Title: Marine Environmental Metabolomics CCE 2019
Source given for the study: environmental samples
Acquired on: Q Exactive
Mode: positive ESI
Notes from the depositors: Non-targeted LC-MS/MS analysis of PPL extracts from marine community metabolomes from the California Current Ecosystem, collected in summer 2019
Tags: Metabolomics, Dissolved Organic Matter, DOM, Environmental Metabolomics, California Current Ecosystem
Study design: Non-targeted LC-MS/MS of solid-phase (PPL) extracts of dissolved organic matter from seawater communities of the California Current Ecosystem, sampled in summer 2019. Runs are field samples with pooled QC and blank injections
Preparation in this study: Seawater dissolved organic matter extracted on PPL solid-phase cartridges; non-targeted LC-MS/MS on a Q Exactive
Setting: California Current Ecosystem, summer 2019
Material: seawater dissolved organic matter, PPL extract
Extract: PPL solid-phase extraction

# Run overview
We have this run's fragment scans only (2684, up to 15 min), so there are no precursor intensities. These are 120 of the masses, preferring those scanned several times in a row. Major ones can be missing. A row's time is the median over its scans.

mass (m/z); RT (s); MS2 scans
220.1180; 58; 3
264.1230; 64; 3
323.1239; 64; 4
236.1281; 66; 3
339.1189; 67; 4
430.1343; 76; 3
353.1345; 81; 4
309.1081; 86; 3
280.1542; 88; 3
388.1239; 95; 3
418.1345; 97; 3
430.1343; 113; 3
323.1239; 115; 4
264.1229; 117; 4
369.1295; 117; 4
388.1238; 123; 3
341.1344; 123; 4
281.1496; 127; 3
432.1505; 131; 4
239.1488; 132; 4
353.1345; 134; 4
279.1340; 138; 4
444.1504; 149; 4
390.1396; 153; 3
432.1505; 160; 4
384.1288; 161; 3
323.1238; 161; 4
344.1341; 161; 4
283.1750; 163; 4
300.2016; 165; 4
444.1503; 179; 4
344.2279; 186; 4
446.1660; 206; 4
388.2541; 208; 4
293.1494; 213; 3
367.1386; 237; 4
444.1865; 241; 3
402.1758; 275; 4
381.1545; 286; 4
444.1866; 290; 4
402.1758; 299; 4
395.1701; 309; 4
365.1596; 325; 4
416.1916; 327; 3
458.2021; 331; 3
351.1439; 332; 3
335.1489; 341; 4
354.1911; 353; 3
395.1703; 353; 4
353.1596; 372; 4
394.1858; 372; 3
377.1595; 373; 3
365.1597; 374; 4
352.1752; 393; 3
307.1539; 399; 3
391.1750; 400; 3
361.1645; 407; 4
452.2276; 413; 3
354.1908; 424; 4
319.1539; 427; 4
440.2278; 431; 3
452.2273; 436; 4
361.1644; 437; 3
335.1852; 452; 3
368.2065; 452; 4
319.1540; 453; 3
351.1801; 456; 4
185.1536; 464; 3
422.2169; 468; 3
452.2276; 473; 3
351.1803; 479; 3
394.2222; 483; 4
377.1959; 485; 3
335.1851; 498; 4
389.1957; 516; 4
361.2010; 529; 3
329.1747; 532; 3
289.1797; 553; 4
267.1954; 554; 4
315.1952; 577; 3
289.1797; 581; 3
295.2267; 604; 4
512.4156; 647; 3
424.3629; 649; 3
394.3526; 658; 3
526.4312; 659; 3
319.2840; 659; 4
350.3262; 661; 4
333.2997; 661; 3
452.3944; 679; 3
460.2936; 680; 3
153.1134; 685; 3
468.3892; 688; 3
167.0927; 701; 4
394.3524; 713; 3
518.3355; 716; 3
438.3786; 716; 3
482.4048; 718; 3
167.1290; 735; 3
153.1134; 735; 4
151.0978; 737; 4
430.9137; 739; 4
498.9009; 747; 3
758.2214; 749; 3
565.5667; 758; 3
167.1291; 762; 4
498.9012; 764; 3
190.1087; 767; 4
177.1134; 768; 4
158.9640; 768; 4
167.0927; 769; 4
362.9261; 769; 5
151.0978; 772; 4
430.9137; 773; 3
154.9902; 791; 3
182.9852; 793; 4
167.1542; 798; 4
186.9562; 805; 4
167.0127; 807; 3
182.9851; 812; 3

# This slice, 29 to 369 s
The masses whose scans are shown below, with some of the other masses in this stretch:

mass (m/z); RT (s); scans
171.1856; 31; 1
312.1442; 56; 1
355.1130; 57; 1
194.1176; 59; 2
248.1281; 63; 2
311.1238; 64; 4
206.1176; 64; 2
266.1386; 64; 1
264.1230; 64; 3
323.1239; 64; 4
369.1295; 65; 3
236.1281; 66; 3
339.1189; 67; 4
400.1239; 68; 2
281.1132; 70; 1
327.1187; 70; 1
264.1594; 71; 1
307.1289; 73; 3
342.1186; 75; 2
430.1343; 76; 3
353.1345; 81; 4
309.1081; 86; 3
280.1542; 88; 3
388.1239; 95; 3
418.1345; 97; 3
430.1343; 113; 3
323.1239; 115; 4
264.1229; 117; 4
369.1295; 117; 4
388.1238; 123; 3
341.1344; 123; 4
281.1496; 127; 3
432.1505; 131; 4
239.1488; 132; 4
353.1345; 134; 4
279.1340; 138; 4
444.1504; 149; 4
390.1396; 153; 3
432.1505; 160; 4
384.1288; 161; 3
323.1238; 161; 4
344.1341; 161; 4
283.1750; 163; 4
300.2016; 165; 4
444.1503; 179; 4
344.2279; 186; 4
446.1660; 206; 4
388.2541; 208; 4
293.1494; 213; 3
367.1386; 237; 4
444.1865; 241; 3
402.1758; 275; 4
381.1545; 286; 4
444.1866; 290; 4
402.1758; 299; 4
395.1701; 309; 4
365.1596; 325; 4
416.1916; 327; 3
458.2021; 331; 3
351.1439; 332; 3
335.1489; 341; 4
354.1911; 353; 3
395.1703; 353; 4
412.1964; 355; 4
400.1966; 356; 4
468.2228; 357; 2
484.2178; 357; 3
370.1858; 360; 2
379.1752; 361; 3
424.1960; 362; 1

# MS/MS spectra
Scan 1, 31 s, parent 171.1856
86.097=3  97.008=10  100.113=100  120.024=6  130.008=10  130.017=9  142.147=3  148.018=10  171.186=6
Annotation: The ion is C10H23N2+. Estimated probability 1.00.
Peak formulas, by exact mass:
  171.186 C10H23N2+ precursor
  100.113 C6H14N+ (loss of C4H9N)

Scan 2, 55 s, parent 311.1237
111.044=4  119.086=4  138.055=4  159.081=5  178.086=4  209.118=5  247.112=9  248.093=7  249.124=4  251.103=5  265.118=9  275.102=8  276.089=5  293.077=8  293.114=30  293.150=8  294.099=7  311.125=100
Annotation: C14H19N2O6+; most likely C14H18N2O6 as [M+H]+. No structure assigned. Estimated probability 0.83.
Peak formulas, by exact mass:
  311.125 C14H19N2O6+ precursor
  294.099 C14H16NO6+ (loss of NH3)
  293.114 C14H17N2O5+ (loss of H2O)
  265.118 C13H17N2O4+ (loss of CH2O2)
  251.103 C12H15N2O4+ (loss of C2H4O2)
  249.124 C13H17N2O3+ (loss of CH2O3)
  248.093 C13H14NO4+ (loss of CH5NO2)
  209.118 C12H17O3+ (loss of C2H2N2O3)
  178.086 C10H12NO2+ (loss of C4H7NO4)
  159.081 C11H11O+ (loss of C3H8N2O5)
  138.055 C7H8NO2+ (loss of C7H11NO4)
  119.086 C9H11+ (loss of C5H8N2O6)
  111.044 C6H7O2+

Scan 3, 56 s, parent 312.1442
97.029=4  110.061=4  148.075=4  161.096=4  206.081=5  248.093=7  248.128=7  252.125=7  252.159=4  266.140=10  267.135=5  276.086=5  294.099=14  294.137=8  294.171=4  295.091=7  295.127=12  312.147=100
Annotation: C15H22NO6+; most likely C15H21NO6 as [M+H]+. No structure assigned. Estimated probability 0.83.
Structure candidates for C15H21NO6 [M+H]+, most likely first:
  24% Domoic acid, CC(=CC=CC(C)C(=O)O)C1CNC(C(=O)O)C1CC(=O)O
  12% Isodomoic acid c, C=C(CCC=C(C)C(=O)O)C1CNC(C(=O)O)C1CC(=O)O
  8% Isodomoic acid B, CC(=CCC=C(C)C1CNC(C(=O)O)C1CC(=O)O)C(=O)O
  56% not listed
Peak formulas, by exact mass:
  312.147 C15H22NO6+ precursor
  266.140 C14H20NO4+ (loss of CH2O2)
  252.125 C13H18NO4+ (loss of C2H4O2)
  248.093 C13H14NO4+
  206.081 C11H12NO3+ (loss of C4H10O3)
  161.096 C11H13O+ (loss of C4H9NO5)
  110.061 C6H8NO+
  97.029 C5H5O2+

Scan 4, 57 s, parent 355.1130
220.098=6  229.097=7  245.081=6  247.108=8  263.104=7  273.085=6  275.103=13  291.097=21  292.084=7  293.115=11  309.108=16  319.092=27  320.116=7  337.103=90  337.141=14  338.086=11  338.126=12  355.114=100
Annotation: C15H19N2O8+; most likely C15H18N2O8 as [M+H]+. No structure assigned.

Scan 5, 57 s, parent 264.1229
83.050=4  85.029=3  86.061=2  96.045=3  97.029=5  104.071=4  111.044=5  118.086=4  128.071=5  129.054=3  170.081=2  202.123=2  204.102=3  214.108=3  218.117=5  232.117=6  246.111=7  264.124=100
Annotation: Ion formula probably C14H18NO4+. Estimated probability 0.88.
Peak formulas, by exact mass:
  264.124 C14H18NO4+ precursor
  214.108 C10H16NO4+ (loss of C4H2)
  204.102 C12H14NO2+ (loss of C2H4O2)
  202.123 C13H16NO+ (loss of CH2O3)
  170.081 C8H12NO3+ (loss of C6H6O)
  129.054 C6H9O3+ (loss of C8H9NO)
  128.071 C6H10NO2+ (loss of C8H8O2)
  118.086 C5H12NO2+ (loss of C9H6O2)
  111.044 C6H7O2+ (loss of C8H11NO2)
  104.071 C4H10NO2+ (loss of C10H8O2)
  97.029 C5H5O2+ (loss of C9H13NO2)
  96.045 C5H6NO+ (loss of C9H12O3)
  86.061 C4H8NO+ (loss of C10H10O3)
  85.029 C4H5O2+ (loss of C10H13NO2)
  83.050 C5H7O+ (loss of C9H11NO3)

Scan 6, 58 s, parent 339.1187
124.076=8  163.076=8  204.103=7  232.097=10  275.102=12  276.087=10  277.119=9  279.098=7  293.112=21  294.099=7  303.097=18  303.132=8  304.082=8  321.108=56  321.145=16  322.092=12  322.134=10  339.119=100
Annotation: C15H19N2O7+; most likely C15H18N2O7 as [M+H]+. No structure assigned.

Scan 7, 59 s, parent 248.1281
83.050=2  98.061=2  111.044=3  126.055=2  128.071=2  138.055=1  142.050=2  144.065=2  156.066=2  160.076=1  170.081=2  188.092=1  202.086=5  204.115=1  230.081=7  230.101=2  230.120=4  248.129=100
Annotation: The ion is C14H18NO3+. Estimated probability 0.99.
Peak formulas, by exact mass:
  248.129 C14H18NO3+ precursor
  204.115 C13H16O2+•
  202.086 C12H12NO2+ (loss of C2H6O)
  170.081 C8H12NO3+ (loss of C6H6)
  160.076 C10H10NO+ (loss of C4H8O2)
  156.066 C7H10NO3+ (loss of C7H8)
  144.065 C6H10NO3+ (loss of C8H8)
  142.050 C6H8NO3+ (loss of C8H10)
  138.055 C7H8NO2+ (loss of C7H10O)
  128.071 C6H10NO2+ (loss of C8H8O)
  126.055 C6H8NO2+ (loss of C8H10O)
  111.044 C6H7O2+ (loss of C8H11NO)
  98.061 C5H8NO+ (loss of C9H10O2)
  83.050 C5H7O+ (loss of C9H11NO2)

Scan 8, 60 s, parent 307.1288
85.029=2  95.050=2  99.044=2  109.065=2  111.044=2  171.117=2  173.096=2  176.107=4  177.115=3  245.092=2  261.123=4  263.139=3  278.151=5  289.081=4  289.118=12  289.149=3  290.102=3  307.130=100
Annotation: C15H19N2O5+; most likely C15H18N2O5 as [M+H]+. No structure assigned. Estimated probability 0.71.
Peak formulas, by exact mass:
  307.130 C15H19N2O5+ precursor
  263.139 C14H19N2O3+ (loss of CO2)
  177.115 C11H15NO+•
  176.107 C11H14NO+ (loss of C4H5NO4)
  171.117 C13H15+ (loss of C2H4N2O5)
  111.044 C6H7O2+ (loss of C9H12N2O3)
  109.065 C7H9O+ (loss of C8H10N2O4)
  99.044 C5H7O2+
  95.050 C6H7O+
  85.029 C4H5O2+

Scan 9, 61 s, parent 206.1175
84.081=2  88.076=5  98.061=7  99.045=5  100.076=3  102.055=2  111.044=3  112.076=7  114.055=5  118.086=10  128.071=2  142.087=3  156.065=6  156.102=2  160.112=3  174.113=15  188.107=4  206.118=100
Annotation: Ion formula probably C12H16NO2+. Estimated probability 0.81.
Peak formulas, by exact mass:
  206.118 C12H16NO2+ precursor
  188.107 C12H14NO+ (loss of H2O)
  160.112 C11H14N+ (loss of CH2O2)
  156.102 C8H14NO2+ (loss of C4H2)
  142.087 C7H12NO2+ (loss of C5H4)
  128.071 C6H10NO2+ (loss of C6H6)
  118.086 C5H12NO2+ (loss of C7H4)
  114.055 C5H8NO2+ (loss of C7H8)
  112.076 C6H10NO+ (loss of C6H6O)
  111.044 C6H7O2+ (loss of C6H9N)
  102.055 C4H8NO2+ (loss of C8H8)
  100.076 C5H10NO+ (loss of C7H6O)
  99.045 C5H7O2+ (loss of C7H9N)
  98.061 C5H8NO+ (loss of C7H8O)
  88.076 C4H10NO+ (loss of C8H6O)
  84.081 C5H10N+ (loss of C7H6O2)

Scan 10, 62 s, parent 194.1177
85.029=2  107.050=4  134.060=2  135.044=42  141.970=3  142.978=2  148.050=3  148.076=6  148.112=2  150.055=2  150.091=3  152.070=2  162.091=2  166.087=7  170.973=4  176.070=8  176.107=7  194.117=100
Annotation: C11H16NO2+; most likely C11H15NO2 as [M+H]+. No structure assigned. A better scan would help confirm this. Estimated probability 0.72.
Peak formulas, by exact mass:
  194.117 C11H16NO2+ precursor
  166.087 C9H12NO2+ (loss of C2H4)
  162.091 C10H12NO+ (loss of CH4O)
  150.091 C9H12NO+ (loss of C2H4O)
  150.055 C8H8NO2+ (loss of C3H8)
  148.112 C10H14N+ (loss of CH2O2)
  148.076 C9H10NO+ (loss of C2H6O)
  135.044 C8H7O2+ (loss of C3H9N)
  134.060 C8H8NO+ (loss of C3H8O)
  107.050 C7H7O+ (loss of C4H9NO)
  85.029 C4H5O2+ (loss of C7H11N)

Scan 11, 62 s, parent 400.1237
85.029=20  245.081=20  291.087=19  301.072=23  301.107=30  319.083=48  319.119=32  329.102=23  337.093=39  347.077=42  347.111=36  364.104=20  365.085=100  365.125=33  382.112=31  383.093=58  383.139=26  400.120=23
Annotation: Ion formula probably C17H22NO10+. Estimated probability 0.85.
Peak formulas, by exact mass:
  364.104 C17H18NO8+ (loss of 2 H2O)
  347.077 C17H15O8+ (loss of 2 H2O + NH3)
  337.093 C16H17O8+ (loss of CH5NO2)
  319.083 C16H15O7+
  301.072 C16H13O6+
  291.087 C15H15O6+ (loss of C2H7NO4)
  245.081 C14H13O4+ (loss of C3H9NO6)
  85.029 C4H5O2+

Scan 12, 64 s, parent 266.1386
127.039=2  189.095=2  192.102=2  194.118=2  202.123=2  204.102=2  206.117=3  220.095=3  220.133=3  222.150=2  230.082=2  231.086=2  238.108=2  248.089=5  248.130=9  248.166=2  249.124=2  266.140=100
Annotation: The ion is C14H20NO4+. A better scan would help confirm this. Estimated probability 0.94.
Peak formulas, by exact mass:
  266.140 C14H20NO4+ precursor
  248.130 C14H18NO3+ (loss of H2O)
  238.108 C12H16NO4+ (loss of C2H4)
  222.150 C13H20NO2+ (loss of CO2)
  204.102 C12H14NO2+ (loss of C2H6O2)
  202.123 C13H16NO+ (loss of CH2O2 + H2O)
  194.118 C11H16NO2+ (loss of C3H4O2)
  192.102 C11H14NO2+ (loss of C3H6O2)
  127.039 C6H7O3+ (loss of C8H13NO)

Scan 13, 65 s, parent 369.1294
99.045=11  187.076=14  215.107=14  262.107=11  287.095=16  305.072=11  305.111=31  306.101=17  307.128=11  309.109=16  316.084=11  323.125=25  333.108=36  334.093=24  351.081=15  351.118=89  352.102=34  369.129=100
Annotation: The ion is C16H21N2O8+. A better scan would help confirm this.

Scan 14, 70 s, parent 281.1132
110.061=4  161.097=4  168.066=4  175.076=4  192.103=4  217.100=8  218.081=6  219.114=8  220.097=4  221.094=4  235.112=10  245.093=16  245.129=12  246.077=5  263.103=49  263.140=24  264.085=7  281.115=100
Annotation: The ion is C13H17N2O5+. A better scan would help confirm this. Estimated probability 0.97.
Peak formulas, by exact mass:
  281.115 C13H17N2O5+ precursor
  263.103 C13H15N2O4+ (loss of H2O)
  246.077 C13H12NO4+ (loss of H2O + NH3)
  245.093 C13H13N2O3+ (loss of 2 H2O)
  221.094 C11H13N2O3+ (loss of C2H4O2)
  220.097 C12H14NO3+ (loss of CH3NO2)
  219.114 C12H15N2O2+ (loss of CH2O3)
  218.081 C12H12NO3+ (loss of CH5NO2)
  192.103 C11H14NO2+ (loss of C2H3NO3)
  175.076 C11H11O2+ (loss of C2H6N2O3)
  168.066 C8H10NO3+ (loss of C5H7NO2)
  161.097 C11H13O+ (loss of C2H4N2O4)
  110.061 C6H8NO+ (loss of C7H9NO4)

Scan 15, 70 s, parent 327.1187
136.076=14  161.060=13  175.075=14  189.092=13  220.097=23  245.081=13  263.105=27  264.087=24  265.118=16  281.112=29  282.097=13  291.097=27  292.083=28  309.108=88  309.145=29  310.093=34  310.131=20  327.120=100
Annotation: The ion is C14H19N2O7+. Estimated probability 0.95.
Peak formulas, by exact mass:
  327.120 C14H19N2O7+ precursor
  310.093 C14H16NO7+ (loss of NH3)
  292.083 C14H14NO6+ (loss of H2O + NH3)
  264.087 C13H14NO5+ (loss of CH5NO2)
  263.105 C13H15N2O4+ (loss of CH2O2 + H2O)
  220.097 C12H14NO3+ (loss of C2H5NO4)
  189.092 C12H13O2+ (loss of C2H6N2O5)
  175.075 C11H11O2+ (loss of C3H8N2O5)
  161.060 C10H9O2+ (loss of C4H10N2O5)
  136.076 C8H10NO+ (loss of C6H9NO6)

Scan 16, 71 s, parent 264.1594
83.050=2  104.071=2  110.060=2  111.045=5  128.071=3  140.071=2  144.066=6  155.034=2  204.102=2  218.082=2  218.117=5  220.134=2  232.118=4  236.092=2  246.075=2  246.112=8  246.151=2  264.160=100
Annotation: The ion is C15H22NO3+. Estimated probability 0.95.
Peak formulas, by exact mass:
  264.160 C15H22NO3+ precursor
  220.134 C13H18NO2+ (loss of C2H4O)
  218.117 C13H16NO2+ (loss of C2H6O)
  204.102 C12H14NO2+ (loss of C3H8O)
  144.066 C6H10NO3+ (loss of C9H12)
  140.071 C7H10NO2+ (loss of C8H12O)
  128.071 C6H10NO2+ (loss of C9H12O)
  111.045 C6H7O2+ (loss of C9H15NO)
  110.060 C6H8NO+ (loss of C9H14O2)
  104.071 C4H10NO2+ (loss of C11H12O)
  83.050 C5H7O+ (loss of C10H15NO2)

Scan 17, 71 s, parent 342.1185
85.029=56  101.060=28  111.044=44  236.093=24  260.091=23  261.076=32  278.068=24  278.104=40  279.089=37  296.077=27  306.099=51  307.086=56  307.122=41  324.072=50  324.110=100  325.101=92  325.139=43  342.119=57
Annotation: Ion formula probably C15H20NO8+. Estimated probability 0.82.
Peak formulas, by exact mass:
  342.119 C15H20NO8+ precursor
  324.110 C15H18NO7+ (loss of H2O)
  306.099 C15H16NO6+ (loss of 2 H2O)
  296.077 C13H14NO7+ (loss of C2H6O)
  278.104 C14H16NO5+ (loss of CH2O2 + H2O)
  261.076 C14H13O5+
  260.091 C11H16O7+•
  236.093 C12H14NO4+ (loss of C3H6O4)
  111.044 C6H7O2+
  101.060 C5H9O2+
  85.029 C4H5O2+

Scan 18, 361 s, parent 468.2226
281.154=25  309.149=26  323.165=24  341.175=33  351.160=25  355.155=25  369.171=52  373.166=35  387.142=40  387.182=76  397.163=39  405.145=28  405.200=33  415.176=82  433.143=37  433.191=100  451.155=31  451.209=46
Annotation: The ion is C23H34NO9+. Estimated probability 0.99.
Peak formulas, by exact mass:
  415.176 C23H27O7+ (loss of 2 H2O + NH3)
  405.200 C18H31NO9+•
  387.182 C22H27O6+
  373.166 C21H25O6+
  369.171 C22H25O5+
  355.155 C21H23O5+
  351.160 C22H23O4+
  341.175 C21H25O4+
  323.165 C21H23O3+
  309.149 C20H21O3+

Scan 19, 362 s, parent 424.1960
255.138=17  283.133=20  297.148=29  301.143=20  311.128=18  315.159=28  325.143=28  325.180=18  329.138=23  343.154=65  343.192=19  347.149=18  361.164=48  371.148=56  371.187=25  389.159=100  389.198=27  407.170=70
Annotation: C21H30NO8+; most likely C21H26O8 as [M+NH4]+. No structure assigned.

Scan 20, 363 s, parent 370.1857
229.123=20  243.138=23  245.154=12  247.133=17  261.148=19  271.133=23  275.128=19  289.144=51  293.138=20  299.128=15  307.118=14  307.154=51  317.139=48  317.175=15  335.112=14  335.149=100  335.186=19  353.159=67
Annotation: C18H28NO7+; most likely C18H24O7 as [M+NH4]+. No structure assigned.

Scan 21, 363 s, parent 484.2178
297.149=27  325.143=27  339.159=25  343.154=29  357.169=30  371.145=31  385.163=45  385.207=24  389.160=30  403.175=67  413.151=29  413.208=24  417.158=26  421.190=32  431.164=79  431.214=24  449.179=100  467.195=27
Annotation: The ion is C23H34NO10+. A better scan would help confirm this.

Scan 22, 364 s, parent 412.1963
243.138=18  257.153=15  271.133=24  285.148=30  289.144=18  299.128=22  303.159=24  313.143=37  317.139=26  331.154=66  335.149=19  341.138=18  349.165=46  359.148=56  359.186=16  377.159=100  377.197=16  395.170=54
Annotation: C20H30NO8+; most likely C20H26O8 as [M+NH4]+. No structure assigned.

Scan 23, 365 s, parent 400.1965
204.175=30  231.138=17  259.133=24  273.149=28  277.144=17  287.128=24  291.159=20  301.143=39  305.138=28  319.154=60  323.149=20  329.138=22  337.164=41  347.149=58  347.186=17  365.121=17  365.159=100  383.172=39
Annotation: The ion is C19H30NO8+.

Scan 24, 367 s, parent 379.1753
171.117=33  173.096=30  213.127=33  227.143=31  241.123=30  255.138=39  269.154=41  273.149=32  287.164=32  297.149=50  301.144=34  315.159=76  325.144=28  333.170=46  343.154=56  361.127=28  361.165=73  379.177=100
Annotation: C20H27O7+; most likely C20H26O7 as [M+H]+. No structure assigned. Estimated probability 0.94.
Peak formulas, by exact mass:
  379.177 C20H27O7+ precursor
  361.165 C20H25O6+ (loss of H2O)
  333.170 C19H25O5+ (loss of CH2O2)
  325.144 C20H21O4+ (loss of 3 H2O)
  301.144 C18H21O4+ (loss of C2H6O3)
  287.164 C18H23O3+ (loss of C2H4O4)
  273.149 C17H21O3+ (loss of C3H6O4)
  255.138 C17H19O2+ (loss of C3H8O5)
  241.123 C16H17O2+ (loss of C4H10O5)
  171.117 C13H15+

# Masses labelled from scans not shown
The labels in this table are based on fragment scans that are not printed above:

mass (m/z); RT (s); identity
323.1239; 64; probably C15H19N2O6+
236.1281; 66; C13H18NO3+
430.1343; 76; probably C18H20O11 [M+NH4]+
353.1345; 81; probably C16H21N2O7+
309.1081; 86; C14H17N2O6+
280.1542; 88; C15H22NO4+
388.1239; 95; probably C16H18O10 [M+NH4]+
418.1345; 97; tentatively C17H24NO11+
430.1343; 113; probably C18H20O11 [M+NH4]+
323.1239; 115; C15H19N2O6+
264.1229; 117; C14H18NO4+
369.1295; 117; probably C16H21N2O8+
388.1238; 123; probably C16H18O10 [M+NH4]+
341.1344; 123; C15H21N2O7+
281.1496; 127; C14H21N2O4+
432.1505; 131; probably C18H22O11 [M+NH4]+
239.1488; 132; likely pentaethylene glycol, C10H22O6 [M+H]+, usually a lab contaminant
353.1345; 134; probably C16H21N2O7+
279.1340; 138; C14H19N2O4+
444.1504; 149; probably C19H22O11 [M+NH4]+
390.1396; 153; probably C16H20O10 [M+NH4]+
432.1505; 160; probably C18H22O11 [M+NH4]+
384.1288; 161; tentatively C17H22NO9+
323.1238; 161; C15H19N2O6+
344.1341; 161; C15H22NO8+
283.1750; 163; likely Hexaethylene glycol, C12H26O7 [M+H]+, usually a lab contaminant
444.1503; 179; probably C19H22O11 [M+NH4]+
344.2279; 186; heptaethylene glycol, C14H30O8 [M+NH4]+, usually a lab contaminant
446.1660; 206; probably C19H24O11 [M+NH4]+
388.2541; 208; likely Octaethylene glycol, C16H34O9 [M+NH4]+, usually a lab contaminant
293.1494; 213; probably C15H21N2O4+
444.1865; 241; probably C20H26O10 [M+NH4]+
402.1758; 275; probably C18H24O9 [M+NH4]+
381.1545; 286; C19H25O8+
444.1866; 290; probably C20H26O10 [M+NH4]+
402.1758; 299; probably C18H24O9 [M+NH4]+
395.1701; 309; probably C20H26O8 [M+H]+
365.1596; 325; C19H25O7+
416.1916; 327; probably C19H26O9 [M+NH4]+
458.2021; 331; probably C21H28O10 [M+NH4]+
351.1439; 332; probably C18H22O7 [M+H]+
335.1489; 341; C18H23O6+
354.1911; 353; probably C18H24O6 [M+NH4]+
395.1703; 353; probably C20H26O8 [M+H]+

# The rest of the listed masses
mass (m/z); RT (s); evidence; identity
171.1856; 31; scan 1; C10H23N2+
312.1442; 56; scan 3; probably C15H21NO6 [M+H]+
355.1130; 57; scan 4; probably C15H18N2O8 [M+H]+
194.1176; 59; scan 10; probably C11H15NO2 [M+H]+
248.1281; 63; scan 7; C14H18NO3+
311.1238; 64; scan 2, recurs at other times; probably C14H18N2O6 [M+H]+ (perhaps background, or a peak's tail)
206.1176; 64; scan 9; tentatively C12H16NO2+
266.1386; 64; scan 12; probably C14H20NO4+
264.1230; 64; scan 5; tentatively C14H18NO4+
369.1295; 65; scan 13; probably C16H21N2O8+
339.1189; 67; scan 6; probably C15H18N2O7 [M+H]+
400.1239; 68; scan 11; tentatively C17H22NO10+
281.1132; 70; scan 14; probably C13H17N2O5+
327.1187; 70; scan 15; C14H19N2O7+
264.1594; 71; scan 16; C15H22NO3+
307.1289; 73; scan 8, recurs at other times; probably C15H18N2O5 [M+H]+ (perhaps background, or a peak's tail)
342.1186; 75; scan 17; tentatively C15H20NO8+
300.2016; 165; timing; probably [M+NH4]+ of the molecule that gives 283.1750 (likely Hexaethylene glycol), usually a lab contaminant
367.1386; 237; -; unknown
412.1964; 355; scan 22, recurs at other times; probably C20H26O8 [M+NH4]+ (perhaps background, or a peak's tail)
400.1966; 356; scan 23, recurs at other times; probably C19H30NO8+ (perhaps background, or a peak's tail)
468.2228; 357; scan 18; C23H34NO9+
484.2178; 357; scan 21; probably C23H34NO10+
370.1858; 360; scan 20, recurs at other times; probably C18H24O7 [M+NH4]+ (perhaps background, or a peak's tail)
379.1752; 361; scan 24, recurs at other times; probably C20H26O7 [M+H]+ (perhaps background, or a peak's tail)
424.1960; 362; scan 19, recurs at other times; probably C21H26O8 [M+NH4]+ (perhaps background, or a peak's tail)

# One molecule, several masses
- At 163 s, 2 masses probably come from one molecule, likely Hexaethylene glycol (C12H26O7), usually a lab contaminant: 283.1750 [M+H]+ and 300.2016 [M+NH4]+.